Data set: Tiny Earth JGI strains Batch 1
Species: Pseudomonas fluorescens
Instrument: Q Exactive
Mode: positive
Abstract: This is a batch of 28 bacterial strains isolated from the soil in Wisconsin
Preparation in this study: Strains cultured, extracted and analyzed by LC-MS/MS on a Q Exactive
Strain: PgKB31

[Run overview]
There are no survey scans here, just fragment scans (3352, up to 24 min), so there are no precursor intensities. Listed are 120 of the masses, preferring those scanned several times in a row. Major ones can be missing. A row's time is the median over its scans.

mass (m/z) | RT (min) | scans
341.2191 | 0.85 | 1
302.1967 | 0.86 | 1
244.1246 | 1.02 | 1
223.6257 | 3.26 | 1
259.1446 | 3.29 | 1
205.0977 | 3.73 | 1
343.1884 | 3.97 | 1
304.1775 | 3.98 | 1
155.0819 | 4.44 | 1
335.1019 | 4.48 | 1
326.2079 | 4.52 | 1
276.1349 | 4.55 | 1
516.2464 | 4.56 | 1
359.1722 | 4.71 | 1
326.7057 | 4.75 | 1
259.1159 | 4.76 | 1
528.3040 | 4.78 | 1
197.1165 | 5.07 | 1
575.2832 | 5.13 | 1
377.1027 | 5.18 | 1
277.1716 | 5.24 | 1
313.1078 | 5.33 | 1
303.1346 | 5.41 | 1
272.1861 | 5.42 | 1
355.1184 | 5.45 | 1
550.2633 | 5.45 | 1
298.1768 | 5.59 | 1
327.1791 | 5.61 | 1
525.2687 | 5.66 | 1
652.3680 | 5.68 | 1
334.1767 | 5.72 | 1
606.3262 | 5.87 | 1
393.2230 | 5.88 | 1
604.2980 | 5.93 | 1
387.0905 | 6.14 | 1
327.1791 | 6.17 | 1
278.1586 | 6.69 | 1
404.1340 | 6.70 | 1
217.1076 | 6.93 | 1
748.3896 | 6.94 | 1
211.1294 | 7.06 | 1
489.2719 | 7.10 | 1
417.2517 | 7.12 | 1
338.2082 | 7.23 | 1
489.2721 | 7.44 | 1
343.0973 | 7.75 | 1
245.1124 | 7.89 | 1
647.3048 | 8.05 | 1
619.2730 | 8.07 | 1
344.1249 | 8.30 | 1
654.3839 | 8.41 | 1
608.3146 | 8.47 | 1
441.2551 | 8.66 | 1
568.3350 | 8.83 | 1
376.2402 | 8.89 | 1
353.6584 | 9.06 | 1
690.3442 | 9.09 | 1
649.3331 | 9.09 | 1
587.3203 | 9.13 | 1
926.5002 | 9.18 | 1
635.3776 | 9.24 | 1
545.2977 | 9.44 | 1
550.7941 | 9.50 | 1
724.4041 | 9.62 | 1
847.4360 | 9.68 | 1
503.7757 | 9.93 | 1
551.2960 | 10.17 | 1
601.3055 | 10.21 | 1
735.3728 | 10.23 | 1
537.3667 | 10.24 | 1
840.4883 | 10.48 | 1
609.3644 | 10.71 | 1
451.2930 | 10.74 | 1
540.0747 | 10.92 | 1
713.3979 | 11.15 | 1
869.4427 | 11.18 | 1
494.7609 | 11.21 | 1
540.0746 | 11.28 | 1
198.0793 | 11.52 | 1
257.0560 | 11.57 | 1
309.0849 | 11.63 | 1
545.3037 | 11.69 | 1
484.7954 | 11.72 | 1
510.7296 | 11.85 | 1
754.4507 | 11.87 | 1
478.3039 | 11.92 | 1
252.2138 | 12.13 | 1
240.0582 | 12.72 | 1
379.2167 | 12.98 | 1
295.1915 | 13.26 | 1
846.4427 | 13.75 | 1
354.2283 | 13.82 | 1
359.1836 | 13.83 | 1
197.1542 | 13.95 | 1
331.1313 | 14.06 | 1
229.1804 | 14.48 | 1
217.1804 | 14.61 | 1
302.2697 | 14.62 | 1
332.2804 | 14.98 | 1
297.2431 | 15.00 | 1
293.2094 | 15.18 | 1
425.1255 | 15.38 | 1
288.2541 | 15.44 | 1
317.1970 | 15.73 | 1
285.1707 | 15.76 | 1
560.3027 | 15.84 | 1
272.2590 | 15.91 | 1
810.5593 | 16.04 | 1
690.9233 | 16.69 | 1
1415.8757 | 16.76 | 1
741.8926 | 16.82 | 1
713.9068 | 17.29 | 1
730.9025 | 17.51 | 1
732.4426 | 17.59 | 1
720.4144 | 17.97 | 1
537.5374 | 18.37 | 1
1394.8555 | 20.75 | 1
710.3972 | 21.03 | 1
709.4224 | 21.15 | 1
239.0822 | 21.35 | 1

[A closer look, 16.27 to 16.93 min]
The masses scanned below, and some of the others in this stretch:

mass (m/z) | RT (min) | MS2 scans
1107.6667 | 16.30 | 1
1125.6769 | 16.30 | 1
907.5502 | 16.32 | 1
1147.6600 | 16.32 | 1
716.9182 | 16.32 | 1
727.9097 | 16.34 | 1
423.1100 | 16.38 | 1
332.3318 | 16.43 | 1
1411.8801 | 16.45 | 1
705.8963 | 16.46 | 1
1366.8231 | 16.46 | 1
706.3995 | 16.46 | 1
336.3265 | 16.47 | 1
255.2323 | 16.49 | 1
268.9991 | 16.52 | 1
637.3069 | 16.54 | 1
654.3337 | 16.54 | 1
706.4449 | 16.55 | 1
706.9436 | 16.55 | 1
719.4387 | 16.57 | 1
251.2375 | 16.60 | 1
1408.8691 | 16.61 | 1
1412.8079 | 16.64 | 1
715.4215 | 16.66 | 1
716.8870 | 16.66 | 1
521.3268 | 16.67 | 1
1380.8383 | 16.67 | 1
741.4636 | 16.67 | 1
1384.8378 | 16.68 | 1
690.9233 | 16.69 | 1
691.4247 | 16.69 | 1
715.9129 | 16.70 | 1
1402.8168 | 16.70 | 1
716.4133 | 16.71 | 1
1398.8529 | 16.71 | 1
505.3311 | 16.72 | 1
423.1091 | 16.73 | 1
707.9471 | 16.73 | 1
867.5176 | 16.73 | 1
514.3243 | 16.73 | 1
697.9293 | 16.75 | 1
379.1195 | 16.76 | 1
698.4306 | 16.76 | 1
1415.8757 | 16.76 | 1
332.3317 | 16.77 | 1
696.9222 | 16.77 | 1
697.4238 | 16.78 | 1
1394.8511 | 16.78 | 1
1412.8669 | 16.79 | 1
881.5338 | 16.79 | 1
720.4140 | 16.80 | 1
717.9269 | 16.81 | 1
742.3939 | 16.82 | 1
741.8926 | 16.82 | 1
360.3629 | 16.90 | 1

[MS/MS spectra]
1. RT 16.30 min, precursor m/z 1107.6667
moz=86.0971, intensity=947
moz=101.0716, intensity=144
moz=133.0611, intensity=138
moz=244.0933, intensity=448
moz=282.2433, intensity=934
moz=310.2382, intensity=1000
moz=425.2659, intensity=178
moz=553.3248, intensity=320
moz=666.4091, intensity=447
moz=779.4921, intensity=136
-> Small ions: 101.0716 C4H9N2O+, 86.0971 C5H12N+.

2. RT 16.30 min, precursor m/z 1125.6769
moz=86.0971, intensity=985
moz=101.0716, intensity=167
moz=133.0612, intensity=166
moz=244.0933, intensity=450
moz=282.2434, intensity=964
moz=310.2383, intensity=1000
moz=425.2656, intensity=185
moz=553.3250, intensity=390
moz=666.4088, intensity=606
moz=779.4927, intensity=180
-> Small ions: 101.0716 C4H9N2O+, 86.0971 C5H12N+.

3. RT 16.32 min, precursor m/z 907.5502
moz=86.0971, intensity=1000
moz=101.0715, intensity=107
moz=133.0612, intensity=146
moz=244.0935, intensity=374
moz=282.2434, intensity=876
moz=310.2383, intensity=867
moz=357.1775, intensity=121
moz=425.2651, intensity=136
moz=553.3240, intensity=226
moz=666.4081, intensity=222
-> Small ions: 101.0715 C4H9N2O+, 86.0971 C5H12N+.

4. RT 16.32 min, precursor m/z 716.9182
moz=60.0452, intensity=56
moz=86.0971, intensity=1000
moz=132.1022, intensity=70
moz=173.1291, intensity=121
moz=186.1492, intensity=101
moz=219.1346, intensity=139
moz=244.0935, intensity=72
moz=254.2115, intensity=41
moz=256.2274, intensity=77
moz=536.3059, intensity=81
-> Small ions: 173.1291 C8H17N2O2+, 132.1022 C6H14NO2+, 86.0971 C5H12N+.

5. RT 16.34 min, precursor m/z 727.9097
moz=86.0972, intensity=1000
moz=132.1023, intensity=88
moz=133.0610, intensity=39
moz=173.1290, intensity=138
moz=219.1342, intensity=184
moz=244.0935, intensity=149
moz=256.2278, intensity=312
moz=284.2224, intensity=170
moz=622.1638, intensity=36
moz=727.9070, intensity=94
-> Small ions: 173.1290 C8H17N2O2+, 132.1023 C6H14NO2+, 86.0972 C5H12N+.

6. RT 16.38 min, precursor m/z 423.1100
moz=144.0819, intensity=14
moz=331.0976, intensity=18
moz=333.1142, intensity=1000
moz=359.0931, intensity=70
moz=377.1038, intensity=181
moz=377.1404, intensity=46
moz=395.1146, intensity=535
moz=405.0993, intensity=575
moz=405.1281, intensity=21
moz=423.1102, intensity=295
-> Neutral losses: H2O to 405.0993, CO to 395.1146, CH2O2 to 377.1038. Ranked ion formulas (unconfirmed): C24H15N4O4+, score 0.79. Top candidate: [M+H]+ of C24H14N4O4. Under C24H15N4O4+: peaks explained: 405.0993 C24H13N4O3+, 395.1146 C23H15N4O3+, 377.1038 C23H13N4O2+, 333.1142 C22H13N4+.

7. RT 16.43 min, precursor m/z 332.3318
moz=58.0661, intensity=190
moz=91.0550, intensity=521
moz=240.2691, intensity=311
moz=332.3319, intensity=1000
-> [M]+ of C23H42N: Benzyl-dimethyl-tetradecylammonium, CCCCCCCCCCCCCC[N+](C)(C)Cc1ccccc1, or an isomer much like it. (p = 0.97). Class: Benzene and substituted derivatives.
Assigned peaks:
  332.3319: C23H42N+ precursor
  240.2691: C16H34N+ (C7H8 lost)
  91.0550: C7H7+
  58.0661: C3H8N+

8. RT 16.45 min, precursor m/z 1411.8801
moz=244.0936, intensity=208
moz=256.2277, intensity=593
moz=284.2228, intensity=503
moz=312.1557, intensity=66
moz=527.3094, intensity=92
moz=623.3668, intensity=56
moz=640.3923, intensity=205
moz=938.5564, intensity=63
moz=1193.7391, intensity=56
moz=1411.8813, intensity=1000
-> Best ion formula, uncertain: C66H119N14O19+. (p = 0.53).
Candidates for C66H115N13O19 [M+NH4]+, with the chance of each:
  0.17 Gacamide A, CCCCCCCC(O)CC(=O)NC(CC(C)C)C(=O)NC(CC(=O)O)C(=O)NC(CCC(N)=O)C(=O)NC(C(=O)NC(CC(C)C)C(=O)NC(CCC(N)=O)C(=O)NC1COC(=O)C(C(C)CC)NC(=O)C(CO)NC(=O)C(CC(C)C)NC(=O)C(CC(C)C)NC1=O)C(C)CC
  0.83 not listed
Assigned peaks:
  1411.8813: C66H119N14O19+ precursor
  312.1557: C14H22N3O5+
  284.2228: C16H30NO3+
  256.2277: C15H30NO2+
  244.0936: C9H14N3O5+

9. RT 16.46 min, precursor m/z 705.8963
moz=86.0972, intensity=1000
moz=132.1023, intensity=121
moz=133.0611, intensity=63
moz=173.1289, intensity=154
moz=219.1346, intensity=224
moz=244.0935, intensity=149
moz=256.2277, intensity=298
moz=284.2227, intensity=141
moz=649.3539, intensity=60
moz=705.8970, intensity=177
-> Small ions: 173.1289 C8H17N2O2+, 132.1023 C6H14NO2+, 86.0972 C5H12N+.

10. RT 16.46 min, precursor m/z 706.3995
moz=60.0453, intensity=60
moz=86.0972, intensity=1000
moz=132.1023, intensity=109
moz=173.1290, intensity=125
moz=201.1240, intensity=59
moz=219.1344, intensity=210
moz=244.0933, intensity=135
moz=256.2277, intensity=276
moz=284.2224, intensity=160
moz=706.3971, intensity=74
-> Small ions: 173.1290 C8H17N2O2+, 132.1023 C6H14NO2+, 86.0972 C5H12N+.

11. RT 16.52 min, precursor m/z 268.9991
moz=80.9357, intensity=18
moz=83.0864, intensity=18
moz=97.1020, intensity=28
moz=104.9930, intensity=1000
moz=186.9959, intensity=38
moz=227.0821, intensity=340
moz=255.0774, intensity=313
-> Likely salt cluster ion: C6H9O6Na4+. (p = 0.96)

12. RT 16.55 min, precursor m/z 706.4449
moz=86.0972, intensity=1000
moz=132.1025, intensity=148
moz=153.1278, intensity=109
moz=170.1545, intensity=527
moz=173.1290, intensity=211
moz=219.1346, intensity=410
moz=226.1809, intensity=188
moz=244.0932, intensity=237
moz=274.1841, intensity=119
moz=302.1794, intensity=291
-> Small ions: 173.1290 C8H17N2O2+, 170.1545 C10H20NO+, 153.1278 C10H17O+, 132.1025 C6H14NO2+, 86.0972 C5H12N+.

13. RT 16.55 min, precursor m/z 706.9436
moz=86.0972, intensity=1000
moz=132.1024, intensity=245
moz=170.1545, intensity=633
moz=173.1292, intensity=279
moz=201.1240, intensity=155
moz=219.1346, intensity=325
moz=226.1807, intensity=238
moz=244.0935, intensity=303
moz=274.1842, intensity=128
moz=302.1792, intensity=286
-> Small ions: 173.1292 C8H17N2O2+, 170.1545 C10H20NO+, 132.1024 C6H14NO2+, 86.0972 C5H12N+.

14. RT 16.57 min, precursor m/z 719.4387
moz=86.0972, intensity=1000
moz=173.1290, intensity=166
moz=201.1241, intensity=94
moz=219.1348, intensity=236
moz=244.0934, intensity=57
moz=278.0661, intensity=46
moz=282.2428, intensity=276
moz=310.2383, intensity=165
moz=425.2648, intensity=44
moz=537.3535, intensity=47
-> Small ions: 173.1290 C8H17N2O2+, 86.0972 C5H12N+.

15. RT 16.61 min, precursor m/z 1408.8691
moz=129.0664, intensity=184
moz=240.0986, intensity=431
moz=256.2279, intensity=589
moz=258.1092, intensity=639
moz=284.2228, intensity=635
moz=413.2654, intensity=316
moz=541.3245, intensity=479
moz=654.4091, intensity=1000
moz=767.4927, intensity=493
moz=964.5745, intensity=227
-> Small ions: 129.0664 C5H9N2O2+.

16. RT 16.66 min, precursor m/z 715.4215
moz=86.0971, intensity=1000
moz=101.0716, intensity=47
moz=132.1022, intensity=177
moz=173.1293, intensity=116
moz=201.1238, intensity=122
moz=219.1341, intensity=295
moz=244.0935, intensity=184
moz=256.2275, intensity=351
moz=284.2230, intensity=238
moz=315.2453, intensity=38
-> Small ions: 173.1293 C8H17N2O2+, 132.1022 C6H14NO2+, 86.0971 C5H12N+.

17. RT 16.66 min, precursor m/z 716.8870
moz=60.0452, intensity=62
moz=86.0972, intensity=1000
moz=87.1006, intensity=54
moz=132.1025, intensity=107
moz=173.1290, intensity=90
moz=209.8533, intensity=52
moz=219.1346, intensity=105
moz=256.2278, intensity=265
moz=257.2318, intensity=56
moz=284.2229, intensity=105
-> Small ions: 173.1290 C8H17N2O2+, 132.1025 C6H14NO2+, 86.0972 C5H12N+.

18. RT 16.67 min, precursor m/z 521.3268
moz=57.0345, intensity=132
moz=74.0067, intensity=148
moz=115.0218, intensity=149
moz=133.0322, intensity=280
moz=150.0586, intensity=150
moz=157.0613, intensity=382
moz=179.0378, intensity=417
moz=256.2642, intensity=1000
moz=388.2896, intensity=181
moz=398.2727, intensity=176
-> C25H49N2O7S+; most likely C25H48N2O7S as [M+H]+. No structure assigned. (p = 0.88).
Candidates for C25H48N2O7S [M+H]+, with the chance of each:
  0.48 CCCCCCCCCCCCCCCC(=O)NC(CSCC(O)CO)C(=O)NC(CO)C(=O)O
  0.07 CCCCCCCCCCCCCCCC(=O)OC(CO)CSCC(N)C(=O)NC(CO)C(=O)O
  0.06 CCCCCCCCCCCCCCCC(=O)OCC(O)CSCC(N)C(=O)NC(CO)C(=O)O
  0.39 not listed
Assigned peaks:
  398.2727: C22H40NO3S+ (C3H9NO4 lost)
  388.2896: C21H42NO3S+ (C4H7NO4 lost)
  256.2642: C16H34NO+
  179.0378: C6H11O4S+
  157.0613: C6H9N2O3+
  150.0586: C5H12NO2S+
  133.0322: C5H9O2S+
  115.0218: C5H7OS+
  74.0067: C2H4NS+
  57.0345: C3H5O+

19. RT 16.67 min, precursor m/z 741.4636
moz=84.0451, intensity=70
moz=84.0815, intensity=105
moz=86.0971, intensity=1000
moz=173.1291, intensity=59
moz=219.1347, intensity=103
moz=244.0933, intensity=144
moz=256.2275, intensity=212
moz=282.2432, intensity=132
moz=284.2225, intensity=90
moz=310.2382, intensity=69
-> Small ions: 173.1291 C8H17N2O2+, 86.0971 C5H12N+, 84.0815 C5H10N+, 84.0451 C4H6NO+.

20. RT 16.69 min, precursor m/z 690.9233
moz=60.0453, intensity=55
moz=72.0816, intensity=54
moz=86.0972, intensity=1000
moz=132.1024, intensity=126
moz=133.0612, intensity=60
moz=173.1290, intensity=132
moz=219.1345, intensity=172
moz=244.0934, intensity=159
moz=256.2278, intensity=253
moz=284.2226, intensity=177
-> Small ions: 173.1290 C8H17N2O2+, 132.1024 C6H14NO2+, 86.0972 C5H12N+.

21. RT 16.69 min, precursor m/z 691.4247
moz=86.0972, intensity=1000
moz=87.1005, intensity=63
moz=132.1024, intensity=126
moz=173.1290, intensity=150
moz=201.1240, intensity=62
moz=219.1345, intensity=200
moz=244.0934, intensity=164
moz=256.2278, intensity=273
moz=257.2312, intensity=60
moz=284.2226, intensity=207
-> Small ions: 173.1290 C8H17N2O2+, 132.1024 C6H14NO2+, 86.0972 C5H12N+.

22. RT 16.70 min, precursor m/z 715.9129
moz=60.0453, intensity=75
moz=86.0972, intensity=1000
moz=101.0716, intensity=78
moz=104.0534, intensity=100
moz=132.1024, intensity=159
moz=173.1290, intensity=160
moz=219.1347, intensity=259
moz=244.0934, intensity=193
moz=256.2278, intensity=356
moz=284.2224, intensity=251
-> Small ions: 173.1290 C8H17N2O2+, 132.1024 C6H14NO2+, 101.0716 C4H9N2O+, 86.0972 C5H12N+.

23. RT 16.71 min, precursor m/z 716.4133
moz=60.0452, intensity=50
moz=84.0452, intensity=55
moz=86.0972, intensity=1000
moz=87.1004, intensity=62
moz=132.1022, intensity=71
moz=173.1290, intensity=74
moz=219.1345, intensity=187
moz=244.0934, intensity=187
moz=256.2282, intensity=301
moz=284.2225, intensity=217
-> Small ions: 173.1290 C8H17N2O2+, 132.1022 C6H14NO2+, 86.0972 C5H12N+.

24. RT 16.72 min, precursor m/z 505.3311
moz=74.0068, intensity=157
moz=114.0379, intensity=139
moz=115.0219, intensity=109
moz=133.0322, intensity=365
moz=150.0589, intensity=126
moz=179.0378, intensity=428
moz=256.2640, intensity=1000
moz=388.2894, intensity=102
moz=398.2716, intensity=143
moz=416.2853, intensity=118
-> C25H49N2O6S+; most likely C25H48N2O6S as [M+H]+. No structure assigned. (p = 0.79).
Candidates for C25H48N2O6S [M+H]+, with the chance of each:
  0.15 CCCCCCCCCCCCCCCC(=O)NC(CSCC(O)CO)C(=O)NC(C)C(=O)O (in silico)
  0.85 not listed
Assigned peaks:
  416.2853: C22H42NO4S+ (C3H7NO2 lost)
  388.2894: C21H42NO3S+ (C4H7NO3 lost)
  256.2640: C16H34NO+
  179.0378: C6H11O4S+
  150.0589: C5H12NO2S+
  133.0322: C5H9O2S+
  115.0219: C5H7OS+
  114.0379: C5H8NS+
  74.0068: C2H4NS+

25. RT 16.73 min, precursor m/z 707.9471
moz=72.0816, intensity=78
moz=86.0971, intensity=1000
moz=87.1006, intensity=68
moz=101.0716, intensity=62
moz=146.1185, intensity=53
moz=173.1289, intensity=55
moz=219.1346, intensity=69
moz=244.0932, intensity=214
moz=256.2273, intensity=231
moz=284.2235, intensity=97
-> Small ions: 173.1289 C8H17N2O2+, 146.1185 C7H16NO2+, 101.0716 C4H9N2O+, 86.0971 C5H12N+.

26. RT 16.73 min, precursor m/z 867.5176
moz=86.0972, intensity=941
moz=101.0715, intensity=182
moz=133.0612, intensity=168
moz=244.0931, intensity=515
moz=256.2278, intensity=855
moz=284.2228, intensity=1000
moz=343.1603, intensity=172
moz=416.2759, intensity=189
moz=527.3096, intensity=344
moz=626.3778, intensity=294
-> Small ions: 101.0715 C4H9N2O+, 86.0972 C5H12N+.

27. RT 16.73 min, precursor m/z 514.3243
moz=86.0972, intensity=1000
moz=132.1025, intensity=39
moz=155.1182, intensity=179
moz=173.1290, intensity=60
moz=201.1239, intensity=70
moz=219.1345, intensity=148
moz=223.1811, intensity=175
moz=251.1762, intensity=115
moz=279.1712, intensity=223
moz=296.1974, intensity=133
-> Best ion formula, uncertain: C24H44N5O7+. (p = 0.69).
Assigned peaks:
  296.1974: C15H26N3O3+
  279.1712: C15H23N2O3+
  251.1762: C14H23N2O2+
  223.1811: C13H23N2O+
  219.1345: C9H19N2O4+
  201.1239: C9H17N2O3+
  173.1290: C8H17N2O2+
  155.1182: C8H15N2O+
  86.0972: C5H12N+

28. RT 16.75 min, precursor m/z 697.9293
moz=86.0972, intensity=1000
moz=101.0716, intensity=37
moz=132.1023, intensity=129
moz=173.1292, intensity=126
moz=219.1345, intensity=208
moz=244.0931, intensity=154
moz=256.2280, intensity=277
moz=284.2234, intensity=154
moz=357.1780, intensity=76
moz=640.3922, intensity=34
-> Small ions: 173.1292 C8H17N2O2+, 132.1023 C6H14NO2+, 86.0972 C5H12N+.

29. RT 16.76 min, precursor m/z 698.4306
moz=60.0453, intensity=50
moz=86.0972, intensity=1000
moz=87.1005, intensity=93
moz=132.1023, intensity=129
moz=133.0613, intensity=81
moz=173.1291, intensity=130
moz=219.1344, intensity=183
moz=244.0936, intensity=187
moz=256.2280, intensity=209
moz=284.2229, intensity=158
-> Small ions: 173.1291 C8H17N2O2+, 132.1023 C6H14NO2+, 86.0972 C5H12N+.

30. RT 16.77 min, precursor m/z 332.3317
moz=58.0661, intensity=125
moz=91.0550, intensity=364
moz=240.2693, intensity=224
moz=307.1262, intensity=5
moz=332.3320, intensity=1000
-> [M]+ of C23H42N: Benzyl-dimethyl-tetradecylammonium, CCCCCCCCCCCCCC[N+](C)(C)Cc1ccccc1, or an isomer much like it. (p = 0.97). Class: Benzene and substituted derivatives.
Assigned peaks:
  332.3320: C23H42N+ precursor
  240.2693: C16H34N+ (C7H8 lost)
  91.0550: C7H7+
  58.0661: C3H8N+

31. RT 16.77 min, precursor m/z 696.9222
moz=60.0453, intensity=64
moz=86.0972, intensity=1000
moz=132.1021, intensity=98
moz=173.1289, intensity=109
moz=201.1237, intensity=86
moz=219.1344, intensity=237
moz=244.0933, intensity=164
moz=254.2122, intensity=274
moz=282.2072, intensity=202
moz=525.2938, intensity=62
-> Small ions: 173.1289 C8H17N2O2+, 132.1021 C6H14NO2+, 86.0972 C5H12N+.

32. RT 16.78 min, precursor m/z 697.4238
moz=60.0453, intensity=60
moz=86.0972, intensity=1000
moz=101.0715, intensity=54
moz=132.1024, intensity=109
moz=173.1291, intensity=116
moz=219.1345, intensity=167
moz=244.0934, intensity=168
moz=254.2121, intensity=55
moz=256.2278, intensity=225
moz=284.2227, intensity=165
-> Small ions: 173.1291 C8H17N2O2+, 132.1024 C6H14NO2+, 101.0715 C4H9N2O+, 86.0972 C5H12N+.

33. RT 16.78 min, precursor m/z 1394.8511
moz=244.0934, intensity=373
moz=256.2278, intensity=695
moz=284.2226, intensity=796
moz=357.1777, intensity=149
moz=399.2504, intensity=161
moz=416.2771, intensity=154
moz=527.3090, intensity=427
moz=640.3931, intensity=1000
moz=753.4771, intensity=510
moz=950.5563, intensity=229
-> Ion formula C66H116N13O19+; adduct and structure open. (p = 0.97). Class: Peptidomimetics.
Assigned peaks:
  416.2771: C20H38N3O6+
  399.2504: C20H35N2O6+
  284.2226: C16H30NO3+
  256.2278: C15H30NO2+
  244.0934: C9H14N3O5+

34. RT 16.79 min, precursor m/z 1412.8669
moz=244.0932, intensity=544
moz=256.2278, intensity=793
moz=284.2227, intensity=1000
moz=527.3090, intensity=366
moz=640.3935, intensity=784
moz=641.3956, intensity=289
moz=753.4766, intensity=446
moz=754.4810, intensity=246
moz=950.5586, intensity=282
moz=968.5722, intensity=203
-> Best ion formula, uncertain: C66H118N13O20+. Another ion of the same compound would help confirm this. (p = 0.80).
Assigned peaks:
  284.2227: C16H30NO3+
  256.2278: C15H30NO2+
  244.0932: C9H14N3O5+

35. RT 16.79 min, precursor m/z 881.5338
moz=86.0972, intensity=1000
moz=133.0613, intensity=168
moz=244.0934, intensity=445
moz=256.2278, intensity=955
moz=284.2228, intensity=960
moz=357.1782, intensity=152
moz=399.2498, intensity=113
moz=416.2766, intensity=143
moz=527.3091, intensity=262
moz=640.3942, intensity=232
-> Small ions: 86.0972 C5H12N+.

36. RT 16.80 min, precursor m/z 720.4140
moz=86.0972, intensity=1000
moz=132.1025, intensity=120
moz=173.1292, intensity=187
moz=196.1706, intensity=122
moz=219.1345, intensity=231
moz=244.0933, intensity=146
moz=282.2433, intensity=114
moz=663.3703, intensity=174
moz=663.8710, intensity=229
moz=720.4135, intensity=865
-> Small ions: 173.1292 C8H17N2O2+, 132.1025 C6H14NO2+, 86.0972 C5H12N+.

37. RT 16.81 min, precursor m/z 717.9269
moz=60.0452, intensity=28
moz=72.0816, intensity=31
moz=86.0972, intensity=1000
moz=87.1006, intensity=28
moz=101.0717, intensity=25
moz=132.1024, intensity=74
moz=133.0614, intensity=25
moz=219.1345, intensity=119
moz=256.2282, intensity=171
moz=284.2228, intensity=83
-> Small ions: 132.1024 C6H14NO2+, 86.0972 C5H12N+.

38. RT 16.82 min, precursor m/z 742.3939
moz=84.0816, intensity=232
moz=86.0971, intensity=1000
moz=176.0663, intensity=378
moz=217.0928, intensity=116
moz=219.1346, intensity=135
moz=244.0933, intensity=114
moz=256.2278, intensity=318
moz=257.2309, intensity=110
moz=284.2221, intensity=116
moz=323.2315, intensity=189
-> Small ions: 86.0971 C5H12N+, 84.0816 C5H10N+.

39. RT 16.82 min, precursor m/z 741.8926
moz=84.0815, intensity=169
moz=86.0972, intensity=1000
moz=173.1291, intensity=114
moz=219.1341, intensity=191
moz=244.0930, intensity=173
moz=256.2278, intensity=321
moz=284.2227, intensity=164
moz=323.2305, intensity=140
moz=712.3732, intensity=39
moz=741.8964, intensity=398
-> Small ions: 173.1291 C8H17N2O2+, 86.0972 C5H12N+, 84.0815 C5H10N+.

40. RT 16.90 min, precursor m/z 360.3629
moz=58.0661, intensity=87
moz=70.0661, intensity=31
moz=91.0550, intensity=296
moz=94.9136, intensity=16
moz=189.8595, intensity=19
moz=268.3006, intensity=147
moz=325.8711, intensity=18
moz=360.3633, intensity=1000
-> [M]+ of C25H46N: Cetalkonium, CCCCCCCCCCCCCCCC[N+](C)(C)Cc1ccccc1, or an isomer much like it. (p = 0.96). Class: Benzene and substituted derivatives.
Assigned peaks:
  360.3633: C25H46N+ precursor
  268.3006: C18H38N+ (C7H8 lost)
  91.0550: C7H7+
  70.0661: C4H8N+
  58.0661: C3H8N+

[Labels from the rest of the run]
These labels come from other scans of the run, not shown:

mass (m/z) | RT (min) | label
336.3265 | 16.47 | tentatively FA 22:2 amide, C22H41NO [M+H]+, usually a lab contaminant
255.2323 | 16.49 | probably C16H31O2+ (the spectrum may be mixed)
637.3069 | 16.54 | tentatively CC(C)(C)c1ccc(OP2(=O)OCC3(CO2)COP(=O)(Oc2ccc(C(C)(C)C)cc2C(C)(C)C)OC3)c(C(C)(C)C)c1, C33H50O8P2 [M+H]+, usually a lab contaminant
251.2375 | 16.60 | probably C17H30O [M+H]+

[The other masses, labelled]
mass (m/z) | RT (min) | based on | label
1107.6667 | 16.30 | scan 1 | not assigned
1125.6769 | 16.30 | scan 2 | not assigned
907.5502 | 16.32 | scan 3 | not assigned
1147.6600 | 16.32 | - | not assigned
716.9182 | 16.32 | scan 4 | not assigned
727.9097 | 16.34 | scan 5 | not assigned
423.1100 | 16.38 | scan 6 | not assigned
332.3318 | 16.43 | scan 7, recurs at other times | Benzyl-dimethyl-tetradecylammonium or an isomer, C23H42N [M]+, usually a lab contaminant (perhaps background, or a peak's tail)
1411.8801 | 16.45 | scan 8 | tentatively C66H119N14O19+
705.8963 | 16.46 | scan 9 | not assigned
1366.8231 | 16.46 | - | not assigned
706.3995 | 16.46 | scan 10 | not assigned
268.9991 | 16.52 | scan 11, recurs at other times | probably a salt cluster ion (perhaps background, or a peak's tail)
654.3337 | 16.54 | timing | probably [M+NH4]+ of the molecule that gives 637.3069 (C33H50O8P2), usually a lab contaminant
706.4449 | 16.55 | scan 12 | not assigned
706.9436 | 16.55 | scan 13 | not assigned
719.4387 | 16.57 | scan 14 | not assigned
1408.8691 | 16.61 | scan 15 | not assigned
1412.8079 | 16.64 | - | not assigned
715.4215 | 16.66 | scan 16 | not assigned
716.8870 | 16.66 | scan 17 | not assigned
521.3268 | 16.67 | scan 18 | probably C25H48N2O7S [M+H]+
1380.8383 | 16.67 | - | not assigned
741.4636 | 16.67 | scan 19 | not assigned
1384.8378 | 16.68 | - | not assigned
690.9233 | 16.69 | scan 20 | not assigned
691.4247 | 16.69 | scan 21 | not assigned
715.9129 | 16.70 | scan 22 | not assigned
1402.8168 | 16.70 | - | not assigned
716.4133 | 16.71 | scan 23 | not assigned
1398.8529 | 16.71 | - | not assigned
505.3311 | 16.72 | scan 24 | probably C25H48N2O6S [M+H]+
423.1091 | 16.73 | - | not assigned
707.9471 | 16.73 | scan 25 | not assigned
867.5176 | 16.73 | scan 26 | not assigned
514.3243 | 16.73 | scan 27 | tentatively C24H44N5O7+
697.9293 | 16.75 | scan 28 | not assigned
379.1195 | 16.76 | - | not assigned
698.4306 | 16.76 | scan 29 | not assigned
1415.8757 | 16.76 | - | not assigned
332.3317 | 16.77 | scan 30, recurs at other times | Benzyl-dimethyl-tetradecylammonium or an isomer, C23H42N [M]+, usually a lab contaminant (perhaps background, or a peak's tail)
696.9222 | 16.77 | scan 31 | not assigned
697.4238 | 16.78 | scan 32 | not assigned
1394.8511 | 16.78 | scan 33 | C66H116N13O19+
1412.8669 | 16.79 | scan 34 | tentatively C66H118N13O20+
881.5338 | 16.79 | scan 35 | not assigned
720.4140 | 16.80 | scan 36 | not assigned
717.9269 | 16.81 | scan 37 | not assigned
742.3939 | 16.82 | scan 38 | not assigned
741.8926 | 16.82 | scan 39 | not assigned
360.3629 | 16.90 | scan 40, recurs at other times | Cetalkonium or an isomer, C25H46N [M]+, usually a lab contaminant (perhaps background, or a peak's tail)

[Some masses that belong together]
- At 16.54 min, 2 masses probably come from one molecule, tentatively CC(C)(C)c1ccc(OP2(=O)OCC3(CO2)COP(=O)(Oc2ccc(C(C)(C)C)cc2C(C)(C)C)OC3)c(C(C)(C)C)c1 (C33H50O8P2), usually a lab contaminant: 637.3069 [M+H]+ and 654.3337 [M+NH4]+.